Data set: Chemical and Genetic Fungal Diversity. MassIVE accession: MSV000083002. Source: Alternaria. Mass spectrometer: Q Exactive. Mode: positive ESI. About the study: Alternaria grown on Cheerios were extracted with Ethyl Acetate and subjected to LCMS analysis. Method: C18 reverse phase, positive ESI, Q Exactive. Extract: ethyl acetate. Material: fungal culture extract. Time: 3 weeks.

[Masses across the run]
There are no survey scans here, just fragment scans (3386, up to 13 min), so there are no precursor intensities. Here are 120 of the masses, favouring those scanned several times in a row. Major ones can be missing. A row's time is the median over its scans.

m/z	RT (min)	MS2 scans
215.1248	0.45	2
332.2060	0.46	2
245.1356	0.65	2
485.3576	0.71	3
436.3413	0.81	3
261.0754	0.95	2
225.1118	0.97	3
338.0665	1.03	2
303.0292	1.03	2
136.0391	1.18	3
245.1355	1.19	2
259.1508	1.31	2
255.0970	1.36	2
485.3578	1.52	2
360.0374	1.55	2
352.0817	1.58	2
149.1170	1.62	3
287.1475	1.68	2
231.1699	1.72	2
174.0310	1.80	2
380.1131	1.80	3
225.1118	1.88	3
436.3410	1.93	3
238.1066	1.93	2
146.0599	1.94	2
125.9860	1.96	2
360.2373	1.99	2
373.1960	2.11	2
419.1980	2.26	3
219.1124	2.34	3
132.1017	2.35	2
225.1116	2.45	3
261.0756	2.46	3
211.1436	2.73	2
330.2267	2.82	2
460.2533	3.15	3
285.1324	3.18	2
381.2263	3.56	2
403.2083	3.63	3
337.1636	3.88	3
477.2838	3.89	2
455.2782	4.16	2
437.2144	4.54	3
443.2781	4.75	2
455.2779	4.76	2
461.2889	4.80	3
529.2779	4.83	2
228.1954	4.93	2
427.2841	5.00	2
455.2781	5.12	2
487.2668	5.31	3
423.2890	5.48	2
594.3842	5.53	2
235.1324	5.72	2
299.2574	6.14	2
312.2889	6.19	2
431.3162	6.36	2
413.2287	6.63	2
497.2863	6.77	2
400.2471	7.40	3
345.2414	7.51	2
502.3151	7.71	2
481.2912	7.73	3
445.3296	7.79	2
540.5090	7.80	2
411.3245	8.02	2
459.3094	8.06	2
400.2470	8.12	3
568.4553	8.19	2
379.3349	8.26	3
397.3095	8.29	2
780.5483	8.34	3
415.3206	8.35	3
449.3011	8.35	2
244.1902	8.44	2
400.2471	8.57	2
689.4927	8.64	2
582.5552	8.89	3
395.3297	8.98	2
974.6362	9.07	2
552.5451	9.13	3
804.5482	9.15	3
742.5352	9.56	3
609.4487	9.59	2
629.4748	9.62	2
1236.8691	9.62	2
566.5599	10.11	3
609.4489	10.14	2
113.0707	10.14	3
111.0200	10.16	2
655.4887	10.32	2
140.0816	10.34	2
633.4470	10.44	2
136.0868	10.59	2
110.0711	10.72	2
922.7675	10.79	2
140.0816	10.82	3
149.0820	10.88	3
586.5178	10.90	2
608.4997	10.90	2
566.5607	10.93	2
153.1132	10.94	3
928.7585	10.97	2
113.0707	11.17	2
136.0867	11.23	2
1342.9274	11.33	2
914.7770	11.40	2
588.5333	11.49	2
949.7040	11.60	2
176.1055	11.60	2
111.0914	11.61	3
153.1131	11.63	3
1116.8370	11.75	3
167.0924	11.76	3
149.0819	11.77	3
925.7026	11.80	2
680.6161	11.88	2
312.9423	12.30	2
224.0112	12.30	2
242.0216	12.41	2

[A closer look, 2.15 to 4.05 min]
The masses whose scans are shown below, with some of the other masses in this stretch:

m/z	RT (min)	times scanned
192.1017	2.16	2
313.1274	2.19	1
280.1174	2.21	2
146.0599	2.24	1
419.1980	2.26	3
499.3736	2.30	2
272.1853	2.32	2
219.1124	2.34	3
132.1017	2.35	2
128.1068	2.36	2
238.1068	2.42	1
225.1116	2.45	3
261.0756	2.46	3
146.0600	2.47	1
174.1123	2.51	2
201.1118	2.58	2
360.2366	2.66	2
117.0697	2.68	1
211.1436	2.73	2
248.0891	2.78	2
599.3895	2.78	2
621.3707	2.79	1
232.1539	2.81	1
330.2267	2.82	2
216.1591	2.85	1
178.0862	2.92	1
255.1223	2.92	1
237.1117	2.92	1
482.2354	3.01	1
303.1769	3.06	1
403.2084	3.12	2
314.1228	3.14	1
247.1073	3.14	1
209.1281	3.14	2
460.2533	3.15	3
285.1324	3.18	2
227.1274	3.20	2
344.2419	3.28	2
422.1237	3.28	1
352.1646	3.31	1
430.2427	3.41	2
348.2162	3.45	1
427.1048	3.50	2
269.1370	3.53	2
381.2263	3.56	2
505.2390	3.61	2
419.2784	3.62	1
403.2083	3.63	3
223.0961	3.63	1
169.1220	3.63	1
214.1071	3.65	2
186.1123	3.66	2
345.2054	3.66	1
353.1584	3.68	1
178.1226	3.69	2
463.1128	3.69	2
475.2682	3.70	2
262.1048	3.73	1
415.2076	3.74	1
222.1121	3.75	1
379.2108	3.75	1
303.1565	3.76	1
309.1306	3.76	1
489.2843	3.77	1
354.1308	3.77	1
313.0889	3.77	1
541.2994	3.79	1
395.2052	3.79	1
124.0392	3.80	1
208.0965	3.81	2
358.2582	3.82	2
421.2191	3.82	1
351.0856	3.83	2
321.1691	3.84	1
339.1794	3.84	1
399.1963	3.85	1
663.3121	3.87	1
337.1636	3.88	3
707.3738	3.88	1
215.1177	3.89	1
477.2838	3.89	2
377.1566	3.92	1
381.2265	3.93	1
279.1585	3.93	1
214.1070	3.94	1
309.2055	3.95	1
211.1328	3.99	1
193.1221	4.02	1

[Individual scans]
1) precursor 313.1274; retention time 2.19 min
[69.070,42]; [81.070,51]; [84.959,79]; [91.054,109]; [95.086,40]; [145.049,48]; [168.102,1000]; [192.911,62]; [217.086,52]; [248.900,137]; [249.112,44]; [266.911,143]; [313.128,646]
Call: Small ions: 91.054 C7H7+, 81.070 C6H9+.

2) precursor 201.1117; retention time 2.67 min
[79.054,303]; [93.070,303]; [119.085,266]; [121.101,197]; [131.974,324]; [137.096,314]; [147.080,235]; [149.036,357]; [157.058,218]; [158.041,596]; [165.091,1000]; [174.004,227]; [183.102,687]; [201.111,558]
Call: Ion formula C10H17O4+; adduct and structure open.
Chance of each structure for C10H16O4 [M+H]+: 2-(2,3,5-trimethyl-6-oxooxan-2-yl)acetic acid, CC1CC(C)C(C)(CC(=O)O)OC1=O 0.15; 4-(2,2-dimethyl-5-oxooxolan-3-yl)butanoic acid, CC1(C)OC(=O)CC1CCCC(=O)O 0.03; none of these 0.82

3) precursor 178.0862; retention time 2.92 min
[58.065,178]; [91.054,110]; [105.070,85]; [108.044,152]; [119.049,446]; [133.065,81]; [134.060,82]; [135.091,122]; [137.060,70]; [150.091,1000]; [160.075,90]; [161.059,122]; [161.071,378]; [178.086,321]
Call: Ion formula C10H12NO2+; adduct and structure open. A better scan would help confirm this.
Chance of each structure for C10H11NO2 [M+H]+: 5-Hydroxytryptophol, OCCc1c[nH]c2ccc(O)cc12 0.09; 2-(1H-indol-3-yl)ethane-1,1-diol, OC(O)Cc1c[nH]c2ccccc12 0.03; none of these 0.88

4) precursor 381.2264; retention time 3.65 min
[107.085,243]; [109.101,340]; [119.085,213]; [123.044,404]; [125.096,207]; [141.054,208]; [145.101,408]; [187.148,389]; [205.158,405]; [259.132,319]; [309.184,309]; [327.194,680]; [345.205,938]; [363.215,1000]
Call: Ion formula C21H33O6+; adduct and structure open.

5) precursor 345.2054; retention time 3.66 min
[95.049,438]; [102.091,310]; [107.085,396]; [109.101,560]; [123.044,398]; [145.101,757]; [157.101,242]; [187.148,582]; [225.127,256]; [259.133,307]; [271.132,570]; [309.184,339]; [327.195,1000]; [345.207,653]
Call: Ion formula C21H29O4+; adduct and structure open.

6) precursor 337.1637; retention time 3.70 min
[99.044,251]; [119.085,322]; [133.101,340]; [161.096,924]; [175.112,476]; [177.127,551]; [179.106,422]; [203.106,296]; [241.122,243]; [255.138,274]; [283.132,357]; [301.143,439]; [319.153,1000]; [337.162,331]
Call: Ion formula C18H25O6+; adduct and structure open.

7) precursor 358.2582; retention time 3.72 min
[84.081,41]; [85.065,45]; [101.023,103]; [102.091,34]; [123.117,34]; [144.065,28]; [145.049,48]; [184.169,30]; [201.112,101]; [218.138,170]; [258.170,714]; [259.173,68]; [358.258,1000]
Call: C19H36NO5+; most likely C19H35NO5 as [M+H]+. No structure assigned.
Chance of each structure for C19H35NO5 [M+H]+: CCCCOC(=O)CCC(=O)OCCN1C(C)(C)CC(O)CC1(C)C (in silico) 0.20; CC(C)COC(=O)CCC(=O)OCCN1C(C)(C)CC(O)CC1(C)C (in silico) 0.03; none of these 0.77

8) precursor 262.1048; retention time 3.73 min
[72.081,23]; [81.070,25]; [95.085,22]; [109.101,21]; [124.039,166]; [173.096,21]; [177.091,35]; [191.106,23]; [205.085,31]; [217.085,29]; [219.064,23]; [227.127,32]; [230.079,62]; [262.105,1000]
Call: Ion formula probably C12H17NNaO4+. A better scan would help confirm this.
Chance of each structure for C12H17NO4 [M+Na]+: Dihydroisoflavipucine, Cc1cc2c(c(=O)[nH]1)OC(C(O)CC(C)C)O2 0.12; none of these 0.88

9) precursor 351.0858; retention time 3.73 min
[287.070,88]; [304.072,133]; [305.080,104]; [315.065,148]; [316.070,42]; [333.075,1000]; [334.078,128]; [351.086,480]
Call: Ion formula C20H15O6+; adduct and structure open.

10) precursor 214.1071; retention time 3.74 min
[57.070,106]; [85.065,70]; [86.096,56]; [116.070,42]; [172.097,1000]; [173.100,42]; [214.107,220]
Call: Ion formula C10H16NO4+; adduct and structure open.

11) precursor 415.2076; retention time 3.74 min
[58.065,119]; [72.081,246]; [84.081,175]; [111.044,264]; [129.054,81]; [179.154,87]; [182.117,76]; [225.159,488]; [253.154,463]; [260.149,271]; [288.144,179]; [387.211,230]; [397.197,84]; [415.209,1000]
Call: Tentative formulas, best first: C19H31N2O8+ 0.52; C20H35N2O3S2+ 0.42. If right, neutral C19H30N2O8, [M+H]+. Precursor loses H2O to 397.197, C6H10O5 to 253.154. Small ions: 129.054 C6H9O3+, 111.044 C6H7O2+, 84.081 C5H10N+, 72.081 C4H10N+, 58.065 C3H8N+. Commonly read as 84.081 (lysine or pipecolate immonium), though other structures fit.

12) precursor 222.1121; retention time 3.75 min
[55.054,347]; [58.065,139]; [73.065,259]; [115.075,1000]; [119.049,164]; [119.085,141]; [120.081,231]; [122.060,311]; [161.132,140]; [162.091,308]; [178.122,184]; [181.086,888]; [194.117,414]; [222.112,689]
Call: Ion formula C12H16NO3+; adduct and structure open.

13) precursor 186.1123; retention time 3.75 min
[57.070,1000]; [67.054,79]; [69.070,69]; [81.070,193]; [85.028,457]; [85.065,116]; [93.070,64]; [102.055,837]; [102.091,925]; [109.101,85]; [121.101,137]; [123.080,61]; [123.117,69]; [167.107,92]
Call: C9H16NO3+; most likely C9H15NO3 as [M+H]+. No structure assigned.
Chance of each structure for C9H15NO3 [M+H]+: CC(=O)CC(=O)NC(=O)CC(C)C (in silico) 0.07; 2-methyl-N-(3-oxobutanoyl)butanamide, CCC(C)C(=O)NC(=O)CC(C)=O 0.06; N-(3-oxobutanoyl)pentanamide, CCCCC(=O)NC(=O)CC(C)=O 0.04; none of these 0.83

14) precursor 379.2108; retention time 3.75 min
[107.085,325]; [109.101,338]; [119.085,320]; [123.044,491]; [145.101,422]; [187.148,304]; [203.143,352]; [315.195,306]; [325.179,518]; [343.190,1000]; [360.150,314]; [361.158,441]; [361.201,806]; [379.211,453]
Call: Ion formula C21H31O6+; adduct and structure open.

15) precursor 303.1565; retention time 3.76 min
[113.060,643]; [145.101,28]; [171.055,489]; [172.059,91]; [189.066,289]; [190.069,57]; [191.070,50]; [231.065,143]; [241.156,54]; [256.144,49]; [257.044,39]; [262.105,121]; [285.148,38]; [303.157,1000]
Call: Ion formula probably C16H24NaO4+. A better scan would help confirm this.

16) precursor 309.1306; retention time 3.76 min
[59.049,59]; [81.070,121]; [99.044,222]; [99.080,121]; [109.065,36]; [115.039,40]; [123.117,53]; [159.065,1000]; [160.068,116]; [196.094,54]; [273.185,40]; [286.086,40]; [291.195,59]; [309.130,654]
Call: Ion formula probably C14H22NaO6+. This ion alone may not settle the call.

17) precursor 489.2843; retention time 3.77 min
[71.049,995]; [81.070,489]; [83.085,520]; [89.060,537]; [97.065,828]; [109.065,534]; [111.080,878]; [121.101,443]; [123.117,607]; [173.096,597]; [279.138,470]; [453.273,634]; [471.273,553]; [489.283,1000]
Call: Ion formula C28H41O7+; adduct and structure open. Class: Steroids and steroid derivatives.

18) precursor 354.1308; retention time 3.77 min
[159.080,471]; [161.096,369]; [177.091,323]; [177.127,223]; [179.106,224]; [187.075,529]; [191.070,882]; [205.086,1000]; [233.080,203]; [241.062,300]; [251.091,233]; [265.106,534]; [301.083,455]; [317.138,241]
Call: Likely calcium adduct ion: CaC11H26N2O8+.

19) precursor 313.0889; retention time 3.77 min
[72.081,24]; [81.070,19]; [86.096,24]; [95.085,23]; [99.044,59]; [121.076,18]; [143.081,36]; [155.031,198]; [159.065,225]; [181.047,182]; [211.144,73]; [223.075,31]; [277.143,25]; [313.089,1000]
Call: Precursor loses C5H8O4 to 181.047. Small ions: 159.065 C7H11O4+, 143.081 C6H11N2O2+, 99.044 C5H7O2+, 86.096 C5H12N+, 72.081 C4H10N+.

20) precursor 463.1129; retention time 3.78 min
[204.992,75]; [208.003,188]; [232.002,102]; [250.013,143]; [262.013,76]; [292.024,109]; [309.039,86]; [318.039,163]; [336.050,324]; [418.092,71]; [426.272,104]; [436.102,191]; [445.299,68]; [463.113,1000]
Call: Precursor loses HCN to 436.102, CH3NO to 418.092.

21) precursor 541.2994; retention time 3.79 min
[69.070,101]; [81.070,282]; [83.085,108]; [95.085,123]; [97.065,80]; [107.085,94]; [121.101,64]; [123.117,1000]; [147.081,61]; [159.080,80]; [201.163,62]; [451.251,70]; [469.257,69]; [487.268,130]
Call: C28H45O10+; most likely C28H44O10 as [M+H]+. No structure assigned.

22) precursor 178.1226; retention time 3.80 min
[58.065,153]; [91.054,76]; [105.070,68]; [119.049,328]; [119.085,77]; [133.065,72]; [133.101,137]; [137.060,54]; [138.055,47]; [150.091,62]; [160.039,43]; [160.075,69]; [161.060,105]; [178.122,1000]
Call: Ion formula C11H16NO+; adduct and structure open.
Chance of each structure for C11H16NO [M]+: (2-formylphenyl)methyl-trimethylazanium, C[N+](C)(C)Cc1ccccc1C=O 0.13; trimethyl(phenacyl)azanium, C[N+](C)(C)CC(=O)c1ccccc1 0.04; (3-formylphenyl)methyl-trimethylazanium, C[N+](C)(C)Cc1cccc(C=O)c1 0.03; none of these 0.80

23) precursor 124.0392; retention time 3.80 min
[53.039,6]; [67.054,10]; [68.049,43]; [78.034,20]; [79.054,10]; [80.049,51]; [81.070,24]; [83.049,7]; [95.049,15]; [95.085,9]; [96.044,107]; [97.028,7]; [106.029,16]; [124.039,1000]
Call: [M+H]+ of C6H5NO2, probably nicotinic acid, O=C(O)c1cccnc1. Class: Pyridines and derivatives.
Chance of each structure for C6H5NO2 [M+H]+: nicotinic acid, O=C(O)c1cccnc1 0.72; Isonicotinic acid, O=C(O)c1ccncc1 0.07; 1,4-dihydrofuro[3,4-b]pyrrol-6-one, O=C1OCc2cc[nH]c21 0.03; none of these 0.18

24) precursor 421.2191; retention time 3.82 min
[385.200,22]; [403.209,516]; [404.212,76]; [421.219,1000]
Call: C21H34NaO7+; most likely C21H34O7 as [M+Na]+. No structure assigned.

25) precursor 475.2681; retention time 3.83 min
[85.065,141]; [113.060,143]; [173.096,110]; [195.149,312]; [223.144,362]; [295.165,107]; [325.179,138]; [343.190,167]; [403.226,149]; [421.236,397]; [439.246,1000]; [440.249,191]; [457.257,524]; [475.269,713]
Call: Ion formula C27H39O7+; adduct and structure open.

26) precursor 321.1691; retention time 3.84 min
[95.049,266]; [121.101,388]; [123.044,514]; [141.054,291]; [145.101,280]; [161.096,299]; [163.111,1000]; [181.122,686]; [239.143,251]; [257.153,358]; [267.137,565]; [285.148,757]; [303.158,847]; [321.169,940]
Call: Ion formula C18H25O5+; adduct and structure open.

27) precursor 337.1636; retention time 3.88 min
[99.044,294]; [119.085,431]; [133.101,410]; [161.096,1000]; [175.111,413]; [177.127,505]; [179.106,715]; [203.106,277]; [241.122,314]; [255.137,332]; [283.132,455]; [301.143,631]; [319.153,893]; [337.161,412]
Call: C18H25O6+; most likely C18H24O6 as [M+H]+. No structure assigned.
Chance of each structure for C18H24O6 [M+H]+: Dihydrotetrodecamycin, CC1OC(=O)C2=C1OC1C(O)C3(O)CCCCC3C(C)(C2=O)C1C 0.05; CC(CCC(=O)O)C1=CCC2(C)OC3=C(CC12)C(=O)C(O)CC3O (in silico) 0.03; none of these 0.92

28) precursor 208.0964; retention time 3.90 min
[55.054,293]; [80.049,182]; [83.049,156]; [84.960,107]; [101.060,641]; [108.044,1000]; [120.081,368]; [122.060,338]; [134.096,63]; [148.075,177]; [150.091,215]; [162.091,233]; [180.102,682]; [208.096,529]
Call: Ion formula C11H14NO3+; adduct and structure open.
Chance of each structure: 5-[2-formyl-5-(hydroxymethyl)pyrrol-1-yl]pentanoic acid, O=Cc1ccc(CO)n1CCCCC(=O)O as [M+H-H2O]+ (in silico) 0.06; CC(C)C1C(=O)OCc2ccc(C=O)n21 as [M+H]+ 0.06; CC(CC(=O)O)Cn1c(C=O)ccc1CO as [M+H-H2O]+ (in silico) 0.03; none of these 0.85

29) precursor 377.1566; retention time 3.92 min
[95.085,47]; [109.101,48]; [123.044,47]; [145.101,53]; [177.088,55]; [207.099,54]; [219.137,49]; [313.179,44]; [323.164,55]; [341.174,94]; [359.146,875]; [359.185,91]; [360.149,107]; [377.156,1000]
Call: C18H26NaO7+; most likely C18H26O7 as [M+Na]+. No structure assigned.

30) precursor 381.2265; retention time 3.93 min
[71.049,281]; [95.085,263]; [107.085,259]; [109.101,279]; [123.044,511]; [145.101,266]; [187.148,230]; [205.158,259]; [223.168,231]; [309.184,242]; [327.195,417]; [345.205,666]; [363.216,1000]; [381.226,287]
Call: Ion formula C21H33O6+; adduct and structure open.

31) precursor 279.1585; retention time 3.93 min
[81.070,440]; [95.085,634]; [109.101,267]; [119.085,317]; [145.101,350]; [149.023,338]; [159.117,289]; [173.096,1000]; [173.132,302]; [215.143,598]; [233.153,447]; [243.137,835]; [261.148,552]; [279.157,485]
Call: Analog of parthenolide (C=C1C(=O)OC2C1CCC(C)=CCCC1(C)OC21); mass difference +30.0106, +CH2O. 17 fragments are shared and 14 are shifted. That gives C16H22O4 ([M+H]+). The scaffold is a hypothesis.

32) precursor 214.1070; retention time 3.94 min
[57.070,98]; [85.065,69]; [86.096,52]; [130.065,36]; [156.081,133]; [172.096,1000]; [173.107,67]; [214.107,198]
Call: Ion formula C10H16NO4+; adduct and structure open.

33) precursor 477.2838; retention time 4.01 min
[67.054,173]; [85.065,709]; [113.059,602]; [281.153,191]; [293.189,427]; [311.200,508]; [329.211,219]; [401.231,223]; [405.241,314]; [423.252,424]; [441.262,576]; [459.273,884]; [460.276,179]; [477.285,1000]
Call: Ion formula C27H41O7+; adduct and structure open.

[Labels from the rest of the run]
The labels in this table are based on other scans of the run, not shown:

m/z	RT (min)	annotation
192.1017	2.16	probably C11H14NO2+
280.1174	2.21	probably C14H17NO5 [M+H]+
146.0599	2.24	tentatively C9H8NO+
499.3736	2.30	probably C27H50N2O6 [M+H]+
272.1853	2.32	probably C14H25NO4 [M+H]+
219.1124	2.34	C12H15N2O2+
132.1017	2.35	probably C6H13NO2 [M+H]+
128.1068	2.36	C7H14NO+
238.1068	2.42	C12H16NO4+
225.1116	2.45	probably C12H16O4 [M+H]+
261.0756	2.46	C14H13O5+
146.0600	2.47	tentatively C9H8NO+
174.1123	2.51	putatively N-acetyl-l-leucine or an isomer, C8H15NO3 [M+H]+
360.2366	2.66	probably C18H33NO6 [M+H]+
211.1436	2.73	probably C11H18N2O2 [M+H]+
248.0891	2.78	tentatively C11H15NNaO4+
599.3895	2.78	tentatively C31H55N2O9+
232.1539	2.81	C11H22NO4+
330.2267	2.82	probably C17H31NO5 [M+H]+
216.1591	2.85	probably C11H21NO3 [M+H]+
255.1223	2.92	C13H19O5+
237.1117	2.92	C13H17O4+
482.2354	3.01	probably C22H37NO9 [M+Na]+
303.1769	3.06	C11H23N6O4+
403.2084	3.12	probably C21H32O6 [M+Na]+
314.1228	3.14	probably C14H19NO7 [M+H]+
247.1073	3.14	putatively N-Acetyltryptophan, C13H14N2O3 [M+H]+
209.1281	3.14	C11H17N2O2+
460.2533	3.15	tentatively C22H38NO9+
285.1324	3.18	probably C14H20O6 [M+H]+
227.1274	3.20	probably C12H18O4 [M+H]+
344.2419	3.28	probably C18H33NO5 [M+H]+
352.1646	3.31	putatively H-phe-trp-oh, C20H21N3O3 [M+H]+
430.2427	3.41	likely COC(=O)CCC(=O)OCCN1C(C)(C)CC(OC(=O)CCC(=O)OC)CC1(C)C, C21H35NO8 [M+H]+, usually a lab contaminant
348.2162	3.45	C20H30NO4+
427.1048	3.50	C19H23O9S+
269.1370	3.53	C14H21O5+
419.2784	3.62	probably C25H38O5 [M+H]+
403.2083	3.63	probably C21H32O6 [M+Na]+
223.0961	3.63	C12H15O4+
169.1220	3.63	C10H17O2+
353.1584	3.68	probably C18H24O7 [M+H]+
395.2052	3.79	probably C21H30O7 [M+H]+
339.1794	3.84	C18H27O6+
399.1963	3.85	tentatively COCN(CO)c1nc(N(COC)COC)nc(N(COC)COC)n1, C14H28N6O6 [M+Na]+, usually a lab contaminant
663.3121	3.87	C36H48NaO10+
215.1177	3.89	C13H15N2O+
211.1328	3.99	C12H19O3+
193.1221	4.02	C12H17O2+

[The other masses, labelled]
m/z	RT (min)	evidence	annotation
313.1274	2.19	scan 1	not assigned
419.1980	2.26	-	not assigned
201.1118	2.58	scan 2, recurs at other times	C10H17O4+ (perhaps background, or a peak's tail)
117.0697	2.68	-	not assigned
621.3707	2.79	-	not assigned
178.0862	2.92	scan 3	probably C10H12NO2+
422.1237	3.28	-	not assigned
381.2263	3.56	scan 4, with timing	probably [M+H]+ of the molecule that gives 403.2083 (C21H32O6)
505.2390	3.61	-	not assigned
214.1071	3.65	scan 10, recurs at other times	C10H16NO4+ (perhaps background, or a peak's tail)
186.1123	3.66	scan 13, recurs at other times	probably C9H15NO3 [M+H]+ (perhaps background, or a peak's tail)
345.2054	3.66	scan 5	C21H29O4+
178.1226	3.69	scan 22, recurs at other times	C11H16NO+ (perhaps background, or a peak's tail)
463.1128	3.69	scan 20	not assigned
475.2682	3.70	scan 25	C27H39O7+
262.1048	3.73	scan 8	tentatively C12H17NNaO4+
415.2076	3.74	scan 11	not assigned
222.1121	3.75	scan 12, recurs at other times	C12H16NO3+ (perhaps background, or a peak's tail)
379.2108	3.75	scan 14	C21H31O6+
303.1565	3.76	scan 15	tentatively C16H24NaO4+
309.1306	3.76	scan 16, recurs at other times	tentatively C14H22NaO6+ (perhaps background, or a peak's tail)
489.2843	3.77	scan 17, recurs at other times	C28H41O7+ (perhaps background, or a peak's tail)
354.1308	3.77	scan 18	probably a calcium adduct ion
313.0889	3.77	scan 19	not assigned
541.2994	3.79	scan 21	probably C28H44O10 [M+H]+
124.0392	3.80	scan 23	likely nicotinic acid, C6H5NO2 [M+H]+
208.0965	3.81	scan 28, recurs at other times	C11H14NO3+ (perhaps background, or a peak's tail)
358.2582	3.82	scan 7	probably C19H35NO5 [M+H]+
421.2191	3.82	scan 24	probably C21H34O7 [M+Na]+
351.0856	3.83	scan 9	C20H15O6+
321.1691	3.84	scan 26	C18H25O5+
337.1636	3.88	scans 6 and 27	probably C18H24O6 [M+H]+
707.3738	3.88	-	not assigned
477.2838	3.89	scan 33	C27H41O7+
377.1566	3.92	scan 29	probably C18H26O7 [M+Na]+
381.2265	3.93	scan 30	C21H33O6+
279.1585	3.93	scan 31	probably C16H22O4 [M+H]+
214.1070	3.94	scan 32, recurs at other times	C10H16NO4+ (perhaps background, or a peak's tail)
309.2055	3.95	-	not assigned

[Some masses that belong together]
- At 3.63 min, 2 masses probably come from one molecule, C21H32O6: 403.2083 [M+Na]+ and 381.2263 [M+H]+.